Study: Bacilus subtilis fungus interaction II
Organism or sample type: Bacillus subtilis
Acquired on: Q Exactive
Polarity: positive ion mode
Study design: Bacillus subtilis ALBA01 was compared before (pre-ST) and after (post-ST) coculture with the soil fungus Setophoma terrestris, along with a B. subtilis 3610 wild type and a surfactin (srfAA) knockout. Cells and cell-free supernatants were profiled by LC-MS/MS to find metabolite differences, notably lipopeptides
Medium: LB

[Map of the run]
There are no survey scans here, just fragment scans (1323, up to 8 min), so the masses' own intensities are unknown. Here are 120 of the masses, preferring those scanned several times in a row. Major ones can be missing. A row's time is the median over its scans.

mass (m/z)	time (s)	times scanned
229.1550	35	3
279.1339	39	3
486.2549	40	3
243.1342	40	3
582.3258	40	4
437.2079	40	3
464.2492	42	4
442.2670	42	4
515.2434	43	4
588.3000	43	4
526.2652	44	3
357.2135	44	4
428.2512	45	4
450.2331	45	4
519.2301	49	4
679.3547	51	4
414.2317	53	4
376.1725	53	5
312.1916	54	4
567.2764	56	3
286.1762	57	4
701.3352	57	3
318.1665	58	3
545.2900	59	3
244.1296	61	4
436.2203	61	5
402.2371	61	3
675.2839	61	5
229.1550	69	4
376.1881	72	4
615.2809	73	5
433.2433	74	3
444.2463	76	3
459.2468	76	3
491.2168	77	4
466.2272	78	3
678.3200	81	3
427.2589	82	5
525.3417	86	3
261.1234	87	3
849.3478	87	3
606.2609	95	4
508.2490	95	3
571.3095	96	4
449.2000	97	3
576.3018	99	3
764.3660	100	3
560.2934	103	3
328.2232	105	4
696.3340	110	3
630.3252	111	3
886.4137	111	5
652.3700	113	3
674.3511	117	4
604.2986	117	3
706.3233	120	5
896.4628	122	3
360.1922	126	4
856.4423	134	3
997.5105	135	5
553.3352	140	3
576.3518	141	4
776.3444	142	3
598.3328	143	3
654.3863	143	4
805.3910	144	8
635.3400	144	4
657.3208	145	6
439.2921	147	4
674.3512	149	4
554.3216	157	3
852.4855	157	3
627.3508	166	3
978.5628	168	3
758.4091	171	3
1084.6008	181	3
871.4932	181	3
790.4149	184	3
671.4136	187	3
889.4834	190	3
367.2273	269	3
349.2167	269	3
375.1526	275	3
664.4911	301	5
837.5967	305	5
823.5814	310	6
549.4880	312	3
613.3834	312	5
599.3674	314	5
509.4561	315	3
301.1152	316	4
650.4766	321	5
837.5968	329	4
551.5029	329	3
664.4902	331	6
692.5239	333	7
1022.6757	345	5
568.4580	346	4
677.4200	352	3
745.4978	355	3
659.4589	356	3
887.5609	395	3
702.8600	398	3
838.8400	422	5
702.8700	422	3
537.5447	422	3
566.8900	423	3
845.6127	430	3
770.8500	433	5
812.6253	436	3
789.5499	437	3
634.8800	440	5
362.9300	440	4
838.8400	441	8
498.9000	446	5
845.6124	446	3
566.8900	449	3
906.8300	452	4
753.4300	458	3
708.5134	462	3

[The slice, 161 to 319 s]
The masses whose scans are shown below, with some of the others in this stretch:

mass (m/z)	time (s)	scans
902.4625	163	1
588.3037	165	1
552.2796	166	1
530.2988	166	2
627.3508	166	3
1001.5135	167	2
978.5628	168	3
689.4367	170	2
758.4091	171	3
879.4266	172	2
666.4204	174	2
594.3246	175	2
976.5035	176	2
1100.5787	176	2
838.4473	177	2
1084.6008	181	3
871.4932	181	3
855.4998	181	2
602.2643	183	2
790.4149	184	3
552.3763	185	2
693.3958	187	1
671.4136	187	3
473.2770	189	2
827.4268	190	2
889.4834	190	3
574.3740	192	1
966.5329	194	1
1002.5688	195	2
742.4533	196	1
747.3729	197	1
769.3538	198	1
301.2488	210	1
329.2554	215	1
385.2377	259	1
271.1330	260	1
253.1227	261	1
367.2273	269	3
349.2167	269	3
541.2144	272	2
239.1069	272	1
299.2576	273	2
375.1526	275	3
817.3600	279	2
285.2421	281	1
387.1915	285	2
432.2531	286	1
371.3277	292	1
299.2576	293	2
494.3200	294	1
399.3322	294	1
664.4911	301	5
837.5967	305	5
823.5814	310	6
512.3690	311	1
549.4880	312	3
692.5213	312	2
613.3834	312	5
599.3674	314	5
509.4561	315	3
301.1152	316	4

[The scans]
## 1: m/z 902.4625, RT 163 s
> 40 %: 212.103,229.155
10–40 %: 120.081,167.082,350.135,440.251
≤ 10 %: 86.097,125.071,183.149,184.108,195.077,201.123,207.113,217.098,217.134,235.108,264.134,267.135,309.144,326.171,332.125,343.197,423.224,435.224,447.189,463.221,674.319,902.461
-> The ion is C42H64N9O13+. Likely class: Peptidomimetics.
Peak assignments: m/z 86.097 C5H12N+; m/z 120.081 C8H10N+; m/z 167.082 C8H11N2O2+; m/z 183.149 C10H19N2O+; m/z 184.108 C8H14N3O2+; m/z 195.077 C9H11N2O3+; m/z 201.123 C9H17N2O3+; m/z 212.103 C9H14N3O3+; m/z 217.098 C12H13N2O2+; m/z 229.155 C11H21N2O3+; m/z 309.144 C15H21N2O5+; m/z 902.461 C42H64N9O13+ precursor

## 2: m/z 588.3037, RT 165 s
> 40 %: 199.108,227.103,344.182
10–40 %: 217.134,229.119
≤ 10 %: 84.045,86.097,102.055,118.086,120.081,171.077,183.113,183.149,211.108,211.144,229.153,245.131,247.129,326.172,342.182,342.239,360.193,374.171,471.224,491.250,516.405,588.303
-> Ion C29H42N5O8+, likely [M+H]+ of C29H41N5O8; structure open. Likely class: Polypeptides.
Peak assignments: m/z 120.081 C8H10N+; m/z 183.113 C9H15N2O2+; m/z 183.149 C10H19N2O+; m/z 199.108 C9H15N2O3+; m/z 217.134 C13H17N2O+; m/z 227.103 C10H15N2O4+; m/z 229.119 C10H17N2O4+; m/z 247.129 C10H19N2O5+; m/z 326.172 C15H24N3O5+; m/z 344.182 C15H26N3O6+; m/z 491.250 C24H35N4O7+ (loss of C5H7NO); m/z 588.303 C29H42N5O8+ precursor
Candidates for C29H41N5O8 [M+H]+, with the chance of each: 0.18 CC(C)C(NC(=O)C(CCC(=O)O)NC(=O)C1CCCN1C(=O)C(Cc1ccccc1)NC(=O)C1CCCN1)C(=O)O (in silico); 0.03 CC(C)C(NC(=O)C(CCC(=O)O)NC(=O)C1CCCN1C(=O)C1CCCN1C(=O)C(N)Cc1ccccc1)C(=O)O (in silico); 0.79 other

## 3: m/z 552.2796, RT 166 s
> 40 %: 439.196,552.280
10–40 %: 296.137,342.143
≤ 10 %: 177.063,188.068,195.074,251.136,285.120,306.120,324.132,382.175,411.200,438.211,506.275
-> Ion C27H39N5NaO6+, likely [M+Na]+ of C27H39N5O6; structure open.
Peak assignments: m/z 195.074 C7H12N2NaO3+; m/z 324.132 C16H19N3NaO3+; m/z 342.143 C16H21N3NaO4+; m/z 438.211 C21H29N5NaO4+; m/z 439.196 C21H28N4NaO5+; m/z 552.280 C27H39N5NaO6+ precursor
Candidates for C27H39N5O6 [M+Na]+, with the chance of each: 0.07 CCC(C)C(NC(=O)C1CCCN1C(=O)C(Cc1ccccc1)NC(=O)CNC(=O)C1CCCN1)C(=O)O (in silico); 0.04 CCC(C)C(NC(=O)C1CCCN1C(=O)C(Cc1ccccc1)NC(=O)C1CCCN1C(=O)CN)C(=O)O; 0.03 CC(C)CC(NC(=O)C1CCCN1C(=O)C(Cc1ccccc1)NC(=O)CNC(=O)C1CCCN1)C(=O)O (in silico); 0.86 other

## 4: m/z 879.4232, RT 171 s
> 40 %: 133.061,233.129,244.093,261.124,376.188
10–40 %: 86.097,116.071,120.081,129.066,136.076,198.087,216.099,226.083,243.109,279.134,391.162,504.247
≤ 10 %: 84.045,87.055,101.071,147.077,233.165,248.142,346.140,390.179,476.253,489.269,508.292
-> Ion C43H59N8O12+, likely [M+H]+ of C43H58N8O12; structure open.
Peak assignments: m/z 84.045 C4H6NO+; m/z 86.097 C5H12N+; m/z 116.071 C5H10NO2+; m/z 120.081 C8H10N+; m/z 129.066 C5H9N2O2+; m/z 133.061 C4H9N2O3+; m/z 136.076 C8H10NO+; m/z 147.077 C5H11N2O3+; m/z 198.087 C8H12N3O3+; m/z 216.099 C9H10N7+; m/z 226.083 C9H12N3O4+; m/z 233.129 C13H17N2O2+; m/z 233.165 C14H21N2O+; m/z 244.093 C9H14N3O5+; m/z 261.124 C14H17N2O3+; m/z 279.134 C14H19N2O4+; m/z 346.140 C17H20N3O5+

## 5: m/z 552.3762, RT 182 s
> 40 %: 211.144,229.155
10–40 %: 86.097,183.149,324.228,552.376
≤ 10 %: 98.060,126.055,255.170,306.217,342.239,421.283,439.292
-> Ion C28H50N5O6+, likely [M+H]+ of C28H49N5O6; structure open. Likely class: Carboxylic acids and derivatives.
Peak assignments: m/z 86.097 C5H12N+; m/z 183.149 C10H19N2O+; m/z 211.144 C11H19N2O2+; m/z 229.155 C11H21N2O3+; m/z 324.228 C17H30N3O3+; m/z 342.239 C17H32N3O4+; m/z 552.376 C28H50N5O6+ precursor
Candidates for C28H49N5O6 [M+H]+, with the chance of each: 0.33 CC(C)CC(N)C(=O)N1CCCC1C(=O)NC(CC(C)C)C(=O)N1CCCC1C(=O)NC(CC(C)C)C(=O)O; 0.10 CCC(C)C(N)C(=O)N1CCCC1C(=O)NC(C(=O)N1CCCC1C(=O)NC(C(=O)O)C(C)CC)C(C)CC (in silico); 0.57 other

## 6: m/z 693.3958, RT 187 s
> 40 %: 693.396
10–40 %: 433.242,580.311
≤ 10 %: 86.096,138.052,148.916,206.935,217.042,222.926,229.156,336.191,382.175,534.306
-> Ion C35H54N6NaO7+, likely [M+Na]+ of C35H54N6O7; structure open. Likely class: Polypeptides.
Peak assignments: m/z 382.175 C19H25N3NaO4+; m/z 534.306 C28H41N5NaO4+; m/z 693.396 C35H54N6NaO7+ precursor
Candidates for C35H54N6O7 [M+Na]+, with the chance of each: 0.45 CC(C)CC(NC(=O)C(Cc1ccccc1)NC(=O)C1CCCN1C(=O)C1CCCN1C(=O)C(NC(=O)C(N)C(C)C)C(C)C)C(=O)O; 0.05 CCC(C)C(NC(=O)C(Cc1ccccc1)NC(=O)C1CCCN1C(=O)C1CCCN1C(=O)C(NC(=O)C(N)C(C)C)C(C)C)C(=O)O (in silico); 0.50 other

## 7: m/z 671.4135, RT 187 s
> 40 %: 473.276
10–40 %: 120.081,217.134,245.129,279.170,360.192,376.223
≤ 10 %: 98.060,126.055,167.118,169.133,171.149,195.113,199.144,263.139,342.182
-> Comes out with scan 6, and together they fit one molecule, C35H54N6O7, as [M+Na]+ there and [M+H]+ here. That would make the ion C35H55N6O7+.
Peak assignments: m/z 98.060 C5H8NO+; m/z 120.081 C8H10N+; m/z 126.055 C6H8NO2+; m/z 195.113 C10H15N2O2+; m/z 217.134 C13H17N2O+; m/z 245.129 C14H17N2O2+; m/z 263.139 C14H19N2O3+; m/z 279.170 C15H23N2O3+; m/z 360.192 C19H26N3O4+; m/z 376.223 C20H30N3O4+; m/z 473.276 C25H37N4O5+
Candidates for C35H54N6O7 [M+H]+, with the chance of each: 0.47 CC(C)CC(NC(=O)C(Cc1ccccc1)NC(=O)C1CCCN1C(=O)C1CCCN1C(=O)C(NC(=O)C(N)C(C)C)C(C)C)C(=O)O; 0.03 CCC(C)C(NC(=O)C(Cc1ccccc1)NC(=O)C1CCCN1C(=O)C1CCCN1C(=O)C(NC(=O)C(N)C(C)C)C(C)C)C(=O)O (in silico); 0.50 other

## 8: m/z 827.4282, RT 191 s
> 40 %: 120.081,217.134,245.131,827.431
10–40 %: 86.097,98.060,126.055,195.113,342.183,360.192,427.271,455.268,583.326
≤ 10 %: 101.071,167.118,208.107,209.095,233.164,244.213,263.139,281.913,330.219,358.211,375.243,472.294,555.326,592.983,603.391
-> Ion C40H59N8O11+, likely [M+H]+ of C40H58N8O11; structure open.
Peak assignments: m/z 86.097 C5H12N+; m/z 98.060 C5H8NO+; m/z 101.071 C4H9N2O+; m/z 120.081 C8H10N+; m/z 126.055 C6H8NO2+; m/z 167.118 C9H15N2O+; m/z 195.113 C10H15N2O2+; m/z 217.134 C13H17N2O+; m/z 263.139 C14H19N2O3+; m/z 330.219 C19H28N3O2+; m/z 375.243 C25H31N2O+; m/z 455.268 C26H31N8+; m/z 827.431 C40H59N8O11+ precursor

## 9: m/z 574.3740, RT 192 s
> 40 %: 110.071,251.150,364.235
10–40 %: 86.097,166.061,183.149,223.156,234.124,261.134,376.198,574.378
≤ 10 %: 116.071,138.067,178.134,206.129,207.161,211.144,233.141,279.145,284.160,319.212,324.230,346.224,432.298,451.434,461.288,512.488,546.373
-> Ion C29H48N7O5+, likely [M+H]+ of C29H47N7O5; structure open. Likely class: Carboxylic acids and derivatives.
Peak assignments: m/z 86.097 C5H12N+; m/z 110.071 C5H8N3+; m/z 166.061 C7H8N3O2+; m/z 178.134 C10H16N3+; m/z 183.149 C10H19N2O+; m/z 211.144 C11H19N2O2+; m/z 223.156 C11H19N4O+; m/z 233.141 C12H17N4O+; m/z 234.124 C12H16N3O2+; m/z 251.150 C12H19N4O2+; m/z 261.134 C13H17N4O2+; m/z 279.145 C13H19N4O3+; m/z 346.224 C18H28N5O2+; m/z 364.235 C18H30N5O3+; m/z 376.198 C18H26N5O4+; m/z 461.288 C23H37N6O4+; m/z 574.378 C29H48N7O5+ precursor

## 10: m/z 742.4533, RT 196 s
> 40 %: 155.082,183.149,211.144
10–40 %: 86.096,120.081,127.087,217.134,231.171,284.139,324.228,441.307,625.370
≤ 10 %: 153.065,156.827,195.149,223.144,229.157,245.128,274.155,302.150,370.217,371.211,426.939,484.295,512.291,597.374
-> Ion C38H60N7O8+, likely [M+H]+ of C38H59N7O8; structure open. Likely class: Polypeptides.
Peak assignments: m/z 86.096 C5H12N+; m/z 120.081 C8H10N+; m/z 127.087 C6H11N2O+; m/z 155.082 C7H11N2O2+; m/z 183.149 C10H19N2O+; m/z 195.149 C11H19N2O+; m/z 211.144 C11H19N2O2+; m/z 217.134 C13H17N2O+; m/z 223.144 C12H19N2O2+; m/z 231.171 C11H23N2O3+; m/z 245.128 C14H17N2O2+; m/z 284.139 C16H18N3O2+; m/z 302.150 C16H20N3O3+; m/z 324.228 C17H30N3O3+; m/z 370.217 C26H28NO+; m/z 441.307 C22H41N4O5+; m/z 625.370 C33H49N6O6+
Candidates for C38H59N7O8 [M+H]+, with the chance of each: 0.48 CCC(C)C(NC(=O)C(NC(=O)C1CCCN1C(=O)C(Cc1ccccc1)NC(=O)C1CCCN1C(=O)CN)C(C)CC)C(=O)NC(C(=O)O)C(C)C; 0.12 CCC(C)C(NC(=O)C1CCCN1C(=O)C(Cc1ccccc1)NC(=O)C1CCCN1C(=O)CN)C(=O)NC(CC(C)C)C(=O)NC(C(=O)O)C(C)C; 0.40 other

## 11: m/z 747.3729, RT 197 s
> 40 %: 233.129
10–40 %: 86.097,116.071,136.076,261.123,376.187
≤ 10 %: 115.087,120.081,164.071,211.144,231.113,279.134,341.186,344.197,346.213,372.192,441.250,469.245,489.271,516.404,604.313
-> Ion C39H51N6O9+, likely [M+H]+ of C39H50N6O9; structure open. Likely class: Polypeptides.
Peak assignments: m/z 86.097 C5H12N+; m/z 116.071 C5H10NO2+; m/z 136.076 C8H10NO+; m/z 233.129 C13H17N2O2+; m/z 261.123 C14H17N2O3+; m/z 279.134 C14H19N2O4+; m/z 372.192 C20H26N3O4+; m/z 376.187 C19H26N3O5+
Candidates for C39H50N6O9 [M+H]+, with the chance of each: 0.18 CC(C)CC(NC(=O)C(Cc1ccccc1)NC(=O)C1CCC(=O)N1)C(=O)N1CCCC1C(=O)NC(Cc1ccc(O)cc1)C(=O)N1CCCC1C(=O)O (in silico); 0.82 other

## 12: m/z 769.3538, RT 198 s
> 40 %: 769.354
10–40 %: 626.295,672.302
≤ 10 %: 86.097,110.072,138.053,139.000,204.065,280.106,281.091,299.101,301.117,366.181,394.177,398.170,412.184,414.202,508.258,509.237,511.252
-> Comes out with scan 11, and the two masses fit one molecule, C39H50N6O9, as [M+H]+ there and [M+Na]+ here. The ion is then C39H50N6NaO9+.
Peak assignments: m/z 86.097 C5H12N+; m/z 110.072 C5H8N3+; m/z 138.053 C5H9NNaO2+; m/z 204.065 C11H10NO3+; m/z 280.106 C14H15N3NaO2+; m/z 281.091 C14H14N2NaO3+; m/z 299.101 C14H16N2NaO4+; m/z 626.295 C33H41N5NaO6+; m/z 769.354 C39H50N6NaO9+ precursor

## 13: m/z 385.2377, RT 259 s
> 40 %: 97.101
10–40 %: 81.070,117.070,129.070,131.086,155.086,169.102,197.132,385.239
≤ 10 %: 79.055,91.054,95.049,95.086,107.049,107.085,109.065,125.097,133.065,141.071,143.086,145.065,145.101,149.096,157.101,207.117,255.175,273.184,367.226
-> The ion is C24H33O4+.
Peak assignments: m/z 79.055 C6H7+; m/z 81.070 C6H9+; m/z 91.054 C7H7+; m/z 95.049 C6H7O+; m/z 97.101 C7H13+; m/z 109.065 C7H9O+; m/z 117.070 C9H9+; m/z 125.097 C8H13O+; m/z 129.070 C10H9+; m/z 131.086 C10H11+; m/z 133.065 C9H9O+; m/z 143.086 C11H11+; m/z 145.065 C10H9O+; m/z 155.086 C12H11+; m/z 157.101 C12H13+; m/z 169.102 C13H13+; m/z 197.132 C15H17+; m/z 273.184 C18H25O2+; m/z 385.239 C24H33O4+ precursor

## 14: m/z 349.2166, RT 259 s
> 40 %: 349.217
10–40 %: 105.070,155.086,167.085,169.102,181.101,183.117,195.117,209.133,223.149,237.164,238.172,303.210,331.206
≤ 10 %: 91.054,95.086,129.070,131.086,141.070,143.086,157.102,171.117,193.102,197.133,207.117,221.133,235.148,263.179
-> The ion is C24H29O2+.
Peak assignments: m/z 91.054 C7H7+; m/z 95.086 C7H11+; m/z 105.070 C8H9+; m/z 129.070 C10H9+; m/z 131.086 C10H11+; m/z 141.070 C11H9+; m/z 143.086 C11H11+; m/z 155.086 C12H11+; m/z 157.102 C12H13+; m/z 167.085 C13H11+; m/z 169.102 C13H13+; m/z 171.117 C13H15+; m/z 181.101 C14H13+; m/z 183.117 C14H15+; m/z 193.102 C15H13+; m/z 195.117 C15H15+; m/z 197.133 C15H17+; m/z 207.117 C16H15+; m/z 209.133 C16H17+; m/z 221.133 C17H17+; m/z 223.149 C17H19+; m/z 235.148 C18H19+; m/z 237.164 C18H21+; m/z 238.172 C18H22+•; m/z 263.179 C20H23+ (loss of C4H6O2); m/z 331.206 C24H27O+ (loss of H2O); m/z 349.217 C24H29O2+ precursor

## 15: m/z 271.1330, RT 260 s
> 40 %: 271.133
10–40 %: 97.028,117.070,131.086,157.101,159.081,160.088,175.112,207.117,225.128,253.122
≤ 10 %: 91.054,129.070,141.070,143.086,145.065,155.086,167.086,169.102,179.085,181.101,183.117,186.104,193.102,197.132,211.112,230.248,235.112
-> Tentative composition C17H19O3+.
Peak assignments: m/z 91.054 C7H7+; m/z 97.028 C5H5O2+; m/z 117.070 C9H9+; m/z 129.070 C10H9+; m/z 131.086 C10H11+; m/z 141.070 C11H9+; m/z 143.086 C11H11+; m/z 145.065 C10H9O+; m/z 155.086 C12H11+; m/z 157.101 C12H13+; m/z 159.081 C11H11O+; m/z 160.088 C11H12O+•; m/z 167.086 C13H11+; m/z 169.102 C13H13+; m/z 175.112 C12H15O+ (loss of C5H4O2); m/z 179.085 C14H11+ (loss of C3H8O3); m/z 181.101 C14H13+ (loss of C3H6O3); m/z 183.117 C14H15+ (loss of C3H4O3); m/z 186.104 C13H14O+•; m/z 193.102 C15H13+ (loss of C2H6O3); m/z 197.132 C15H17+ (loss of C2H2O3); m/z 207.117 C16H15+ (loss of CH2O2 + H2O); m/z 211.112 C15H15O+ (loss of C2H4O2); m/z 225.128 C16H17O+ (loss of CH2O2); m/z 235.112 C17H15O+ (loss of 2 H2O); m/z 253.122 C17H17O2+ (loss of H2O); m/z 271.133 C17H19O3+ precursor

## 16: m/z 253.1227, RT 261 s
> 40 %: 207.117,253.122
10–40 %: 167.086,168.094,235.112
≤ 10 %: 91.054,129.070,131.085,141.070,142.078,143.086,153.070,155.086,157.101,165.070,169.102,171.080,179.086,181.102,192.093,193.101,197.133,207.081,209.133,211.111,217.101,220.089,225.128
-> The ion is C17H17O2+.
Peak assignments: m/z 91.054 C7H7+; m/z 129.070 C10H9+; m/z 131.085 C10H11+; m/z 141.070 C11H9+; m/z 143.086 C11H11+; m/z 153.070 C12H9+; m/z 155.086 C12H11+ (loss of C5H6O2); m/z 157.101 C12H13+ (loss of C5H4O2); m/z 165.070 C13H9+ (loss of C4H8O2); m/z 167.086 C13H11+ (loss of C4H6O2); m/z 168.094 C13H12+•; m/z 169.102 C13H13+ (loss of C4H4O2); m/z 171.080 C12H11O+ (loss of C5H6O); m/z 179.086 C14H11+ (loss of C3H6O2); m/z 181.102 C14H13+ (loss of C3H4O2); m/z 192.093 C15H12+•; m/z 193.101 C15H13+ (loss of C2H4O2); m/z 197.133 C15H17+ (loss of C2O2); m/z 207.081 C15H11O+ (loss of C2H6O); m/z 207.117 C16H15+ (loss of CH2O2); m/z 209.133 C16H17+ (loss of CO2); m/z 211.111 C15H15O+ (loss of C2H2O); m/z 217.101 C17H13+ (loss of 2 H2O); m/z 225.128 C16H17O+ (loss of CO); m/z 235.112 C17H15O+ (loss of H2O); m/z 253.122 C17H17O2+ precursor

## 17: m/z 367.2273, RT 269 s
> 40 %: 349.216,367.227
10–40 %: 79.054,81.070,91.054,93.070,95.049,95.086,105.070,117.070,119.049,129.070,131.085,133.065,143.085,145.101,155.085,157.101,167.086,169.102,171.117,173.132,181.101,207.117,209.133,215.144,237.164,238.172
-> The ion is C24H31O3+.
Peak assignments: m/z 79.054 C6H7+; m/z 81.070 C6H9+; m/z 91.054 C7H7+; m/z 93.070 C7H9+; m/z 95.049 C6H7O+; m/z 95.086 C7H11+; m/z 105.070 C8H9+; m/z 117.070 C9H9+; m/z 119.049 C8H7O+; m/z 129.070 C10H9+; m/z 131.085 C10H11+; m/z 133.065 C9H9O+; m/z 143.085 C11H11+; m/z 145.101 C11H13+; m/z 155.085 C12H11+; m/z 157.101 C12H13+; m/z 167.086 C13H11+; m/z 169.102 C13H13+; m/z 171.117 C13H15+; m/z 173.132 C13H17+; m/z 181.101 C14H13+; m/z 207.117 C16H15+; m/z 209.133 C16H17+; m/z 215.144 C15H19O+; m/z 237.164 C18H21+; m/z 238.172 C18H22+•; m/z 349.216 C24H29O2+ (loss of H2O); m/z 367.227 C24H31O3+ precursor

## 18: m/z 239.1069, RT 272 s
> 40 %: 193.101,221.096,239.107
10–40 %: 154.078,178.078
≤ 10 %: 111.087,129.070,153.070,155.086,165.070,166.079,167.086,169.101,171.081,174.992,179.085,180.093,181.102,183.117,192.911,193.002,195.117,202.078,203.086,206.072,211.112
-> The ion is C16H15O2+.
Peak assignments: m/z 153.070 C12H9+ (loss of C4H6O2); m/z 154.078 C12H10+•; m/z 155.086 C12H11+ (loss of C4H4O2); m/z 165.070 C13H9+ (loss of C3H6O2); m/z 167.086 C13H11+ (loss of C3H4O2); m/z 178.078 C14H10+•; m/z 179.085 C14H11+ (loss of C2H4O2); m/z 193.101 C15H13+ (loss of CH2O2); m/z 203.086 C16H11+ (loss of 2 H2O); m/z 211.112 C15H15O+ (loss of CO); m/z 221.096 C16H13O+ (loss of H2O); m/z 239.107 C16H15O2+ precursor

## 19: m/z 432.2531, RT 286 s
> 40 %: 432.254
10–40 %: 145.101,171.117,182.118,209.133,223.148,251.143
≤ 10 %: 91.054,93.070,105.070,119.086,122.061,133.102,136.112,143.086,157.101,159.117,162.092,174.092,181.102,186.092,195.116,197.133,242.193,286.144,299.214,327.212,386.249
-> The ion is C28H34NO3+.
Peak assignments: m/z 91.054 C7H7+; m/z 93.070 C7H9+; m/z 105.070 C8H9+; m/z 119.086 C9H11+; m/z 122.061 C7H8NO+; m/z 133.102 C10H13+; m/z 136.112 C9H14N+; m/z 143.086 C11H11+; m/z 145.101 C11H13+; m/z 157.101 C12H13+; m/z 159.117 C12H15+; m/z 162.092 C10H12NO+; m/z 171.117 C13H15+; m/z 174.092 C11H12NO+; m/z 181.102 C14H13+; m/z 182.118 C10H16NO2+; m/z 186.092 C12H12NO+; m/z 195.116 C15H15+; m/z 197.133 C15H17+; m/z 209.133 C16H17+; m/z 223.148 C17H19+; m/z 251.143 C18H19O+; m/z 286.144 C17H20NO3+; m/z 327.212 C25H27+; m/z 386.249 C27H32NO+ (loss of CH2O2); m/z 432.254 C28H34NO3+ precursor

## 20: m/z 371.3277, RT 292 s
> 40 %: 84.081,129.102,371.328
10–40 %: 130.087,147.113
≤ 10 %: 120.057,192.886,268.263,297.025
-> The ion is C21H43N2O3+. Likely class: Carboxylic acids and derivatives.
Peak assignments: m/z 84.081 C5H10N+; m/z 129.102 C6H13N2O+; m/z 130.087 C6H12NO2+; m/z 147.113 C6H15N2O2+; m/z 371.328 C21H43N2O3+ precursor

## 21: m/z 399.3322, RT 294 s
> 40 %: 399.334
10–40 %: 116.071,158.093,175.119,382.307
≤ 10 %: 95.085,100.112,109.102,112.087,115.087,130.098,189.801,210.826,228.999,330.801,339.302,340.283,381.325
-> Ion C21H43N4O3+, likely [M+H]+ of C21H42N4O3; structure open. Likely class: Carboxylic acids and derivatives.
Peak assignments: m/z 95.085 C7H11+; m/z 100.112 C6H14N+; m/z 109.102 C8H13+; m/z 112.087 C5H10N3+; m/z 115.087 C5H11N2O+; m/z 116.071 C5H10NO2+; m/z 130.098 C5H12N3O+; m/z 158.093 C6H12N3O2+; m/z 175.119 C6H15N4O2+; m/z 339.302 C20H39N2O2+ (loss of CH4N2O); m/z 382.307 C21H40N3O3+ (loss of NH3); m/z 399.334 C21H43N4O3+ precursor

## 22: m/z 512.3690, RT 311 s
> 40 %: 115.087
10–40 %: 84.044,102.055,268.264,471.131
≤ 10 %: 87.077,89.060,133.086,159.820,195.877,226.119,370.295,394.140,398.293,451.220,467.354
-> Ion C27H50N3O6+, likely [M+H]+ of C27H49N3O6; structure open. Likely class: Carboxylic acids and derivatives.
Peak assignments: m/z 84.044 C4H6NO+; m/z 102.055 C4H8NO2+; m/z 115.087 C5H11N2O+; m/z 268.264 C17H34NO+
Candidates for C27H49N3O6 [M+H]+, with the chance of each: 0.06 CCCCCCCCCCCCCCC(O)CC(=O)NC(CCC(=O)O)C(=O)N1CCCC1C(N)=O (in silico); 0.04 CCCCCCCCCCCCCCC(O)CC(=O)NC(CCC(=O)O)C(=O)NC1CCCNC1=O (in silico); 0.90 other

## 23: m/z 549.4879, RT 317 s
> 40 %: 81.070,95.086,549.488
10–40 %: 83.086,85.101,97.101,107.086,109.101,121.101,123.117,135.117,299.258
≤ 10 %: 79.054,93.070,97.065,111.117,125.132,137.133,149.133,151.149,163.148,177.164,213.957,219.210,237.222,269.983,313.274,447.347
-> The ion is C35H65O4+. Likely class: Glycerolipids.
Peak assignments: m/z 79.054 C6H7+; m/z 81.070 C6H9+; m/z 83.086 C6H11+; m/z 85.101 C6H13+; m/z 93.070 C7H9+; m/z 95.086 C7H11+; m/z 97.065 C6H9O+; m/z 97.101 C7H13+; m/z 107.086 C8H11+; m/z 109.101 C8H13+; m/z 111.117 C8H15+; m/z 121.101 C9H13+; m/z 123.117 C9H15+; m/z 135.117 C10H15+; m/z 137.133 C10H17+; m/z 149.133 C11H17+; m/z 151.149 C11H19+; m/z 163.148 C12H19+; m/z 299.258 C18H35O3+; m/z 313.274 C19H37O3+; m/z 549.488 C35H65O4+ precursor

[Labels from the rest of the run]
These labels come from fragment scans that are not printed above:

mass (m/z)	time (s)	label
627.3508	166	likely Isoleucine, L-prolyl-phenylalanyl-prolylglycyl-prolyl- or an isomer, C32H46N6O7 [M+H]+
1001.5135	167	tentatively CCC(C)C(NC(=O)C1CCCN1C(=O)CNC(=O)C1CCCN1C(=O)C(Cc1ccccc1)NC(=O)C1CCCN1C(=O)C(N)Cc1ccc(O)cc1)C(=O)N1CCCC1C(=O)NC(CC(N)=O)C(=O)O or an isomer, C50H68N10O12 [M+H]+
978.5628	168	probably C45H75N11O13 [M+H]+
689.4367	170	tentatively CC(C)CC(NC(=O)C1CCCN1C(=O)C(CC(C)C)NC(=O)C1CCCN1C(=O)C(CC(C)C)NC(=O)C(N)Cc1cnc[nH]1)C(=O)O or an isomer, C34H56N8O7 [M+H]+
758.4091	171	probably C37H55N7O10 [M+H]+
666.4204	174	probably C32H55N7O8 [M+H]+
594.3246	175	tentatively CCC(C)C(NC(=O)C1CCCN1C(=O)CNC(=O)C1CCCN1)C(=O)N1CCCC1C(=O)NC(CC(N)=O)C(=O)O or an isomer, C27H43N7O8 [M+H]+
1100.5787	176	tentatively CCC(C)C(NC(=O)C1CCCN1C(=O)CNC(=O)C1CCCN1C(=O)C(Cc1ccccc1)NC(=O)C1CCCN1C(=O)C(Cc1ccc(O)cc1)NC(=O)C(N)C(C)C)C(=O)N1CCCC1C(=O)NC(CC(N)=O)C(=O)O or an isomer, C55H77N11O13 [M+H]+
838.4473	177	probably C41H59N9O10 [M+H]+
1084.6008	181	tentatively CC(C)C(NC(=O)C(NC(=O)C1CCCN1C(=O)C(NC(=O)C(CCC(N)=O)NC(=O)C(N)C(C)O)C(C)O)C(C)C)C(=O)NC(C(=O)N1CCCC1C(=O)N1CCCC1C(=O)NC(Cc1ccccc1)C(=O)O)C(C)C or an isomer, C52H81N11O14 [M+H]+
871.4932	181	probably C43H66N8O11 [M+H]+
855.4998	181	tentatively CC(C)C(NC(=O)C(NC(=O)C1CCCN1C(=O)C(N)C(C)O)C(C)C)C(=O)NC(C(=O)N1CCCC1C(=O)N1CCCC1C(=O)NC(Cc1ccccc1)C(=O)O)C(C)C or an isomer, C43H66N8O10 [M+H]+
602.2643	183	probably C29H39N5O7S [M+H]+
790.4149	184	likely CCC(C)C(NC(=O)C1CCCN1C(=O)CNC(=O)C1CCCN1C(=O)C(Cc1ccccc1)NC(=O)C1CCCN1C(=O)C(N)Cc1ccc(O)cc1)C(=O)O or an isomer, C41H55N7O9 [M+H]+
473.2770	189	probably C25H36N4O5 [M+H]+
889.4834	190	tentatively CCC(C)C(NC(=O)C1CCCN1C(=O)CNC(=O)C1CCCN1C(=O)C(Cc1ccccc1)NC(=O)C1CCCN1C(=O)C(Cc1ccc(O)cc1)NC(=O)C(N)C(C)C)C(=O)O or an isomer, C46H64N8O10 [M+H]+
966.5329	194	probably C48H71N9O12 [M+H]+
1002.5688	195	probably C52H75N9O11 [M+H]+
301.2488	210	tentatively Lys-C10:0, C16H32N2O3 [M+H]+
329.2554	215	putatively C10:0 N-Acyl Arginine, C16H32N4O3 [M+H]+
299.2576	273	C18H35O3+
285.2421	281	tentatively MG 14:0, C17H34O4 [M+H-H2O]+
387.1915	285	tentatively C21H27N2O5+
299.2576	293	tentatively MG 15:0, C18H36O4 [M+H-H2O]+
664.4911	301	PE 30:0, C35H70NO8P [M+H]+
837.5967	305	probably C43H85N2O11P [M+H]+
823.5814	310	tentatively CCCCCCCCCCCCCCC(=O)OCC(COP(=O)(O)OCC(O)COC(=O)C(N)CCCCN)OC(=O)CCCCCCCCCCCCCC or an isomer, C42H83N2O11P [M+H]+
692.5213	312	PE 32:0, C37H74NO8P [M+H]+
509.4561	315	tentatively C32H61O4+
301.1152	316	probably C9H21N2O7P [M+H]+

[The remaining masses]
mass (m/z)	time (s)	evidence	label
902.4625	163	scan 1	C42H64N9O13+
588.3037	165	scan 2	probably C29H41N5O8 [M+H]+
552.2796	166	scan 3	probably C27H39N5O6 [M+Na]+
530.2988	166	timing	probably [M+H]+ of the molecule that gives 552.2796 (C27H39N5O6)
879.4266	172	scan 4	probably C43H58N8O12 [M+H]+
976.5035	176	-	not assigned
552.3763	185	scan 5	probably C28H49N5O6 [M+H]+
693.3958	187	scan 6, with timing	probably [M+Na]+ of the molecule that gives 671.4136 (C35H54N6O7)
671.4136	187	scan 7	probably C35H54N6O7 [M+H]+
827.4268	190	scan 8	probably C40H58N8O11 [M+H]+
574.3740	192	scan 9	probably C29H47N7O5 [M+H]+
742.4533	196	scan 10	probably C38H59N7O8 [M+H]+
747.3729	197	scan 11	probably C39H50N6O9 [M+H]+
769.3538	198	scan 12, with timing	probably [M+Na]+ of the molecule that gives 747.3729 (C39H50N6O9)
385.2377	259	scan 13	C24H33O4+
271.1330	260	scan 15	tentatively C17H19O3+
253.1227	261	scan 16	C17H17O2+
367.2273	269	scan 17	C24H31O3+
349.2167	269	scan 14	C24H29O2+
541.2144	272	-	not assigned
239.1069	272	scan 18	C16H15O2+
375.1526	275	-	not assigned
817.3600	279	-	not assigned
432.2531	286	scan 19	C28H34NO3+
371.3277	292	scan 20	C21H43N2O3+
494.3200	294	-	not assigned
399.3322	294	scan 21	probably C21H42N4O3 [M+H]+
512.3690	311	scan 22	probably C27H49N3O6 [M+H]+
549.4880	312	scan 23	C35H65O4+
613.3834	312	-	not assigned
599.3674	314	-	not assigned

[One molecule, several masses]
- At 166 s, 2 masses probably come from one molecule, C27H39N5O6: 552.2796 [M+Na]+ and 530.2988 [M+H]+.
- At 187 s, 2 masses probably come from one molecule, C35H54N6O7: 671.4136 [M+H]+ and 693.3958 [M+Na]+.
- At 197 s, 2 masses probably come from one molecule, C39H50N6O9: 747.3729 [M+H]+ and 769.3538 [M+Na]+.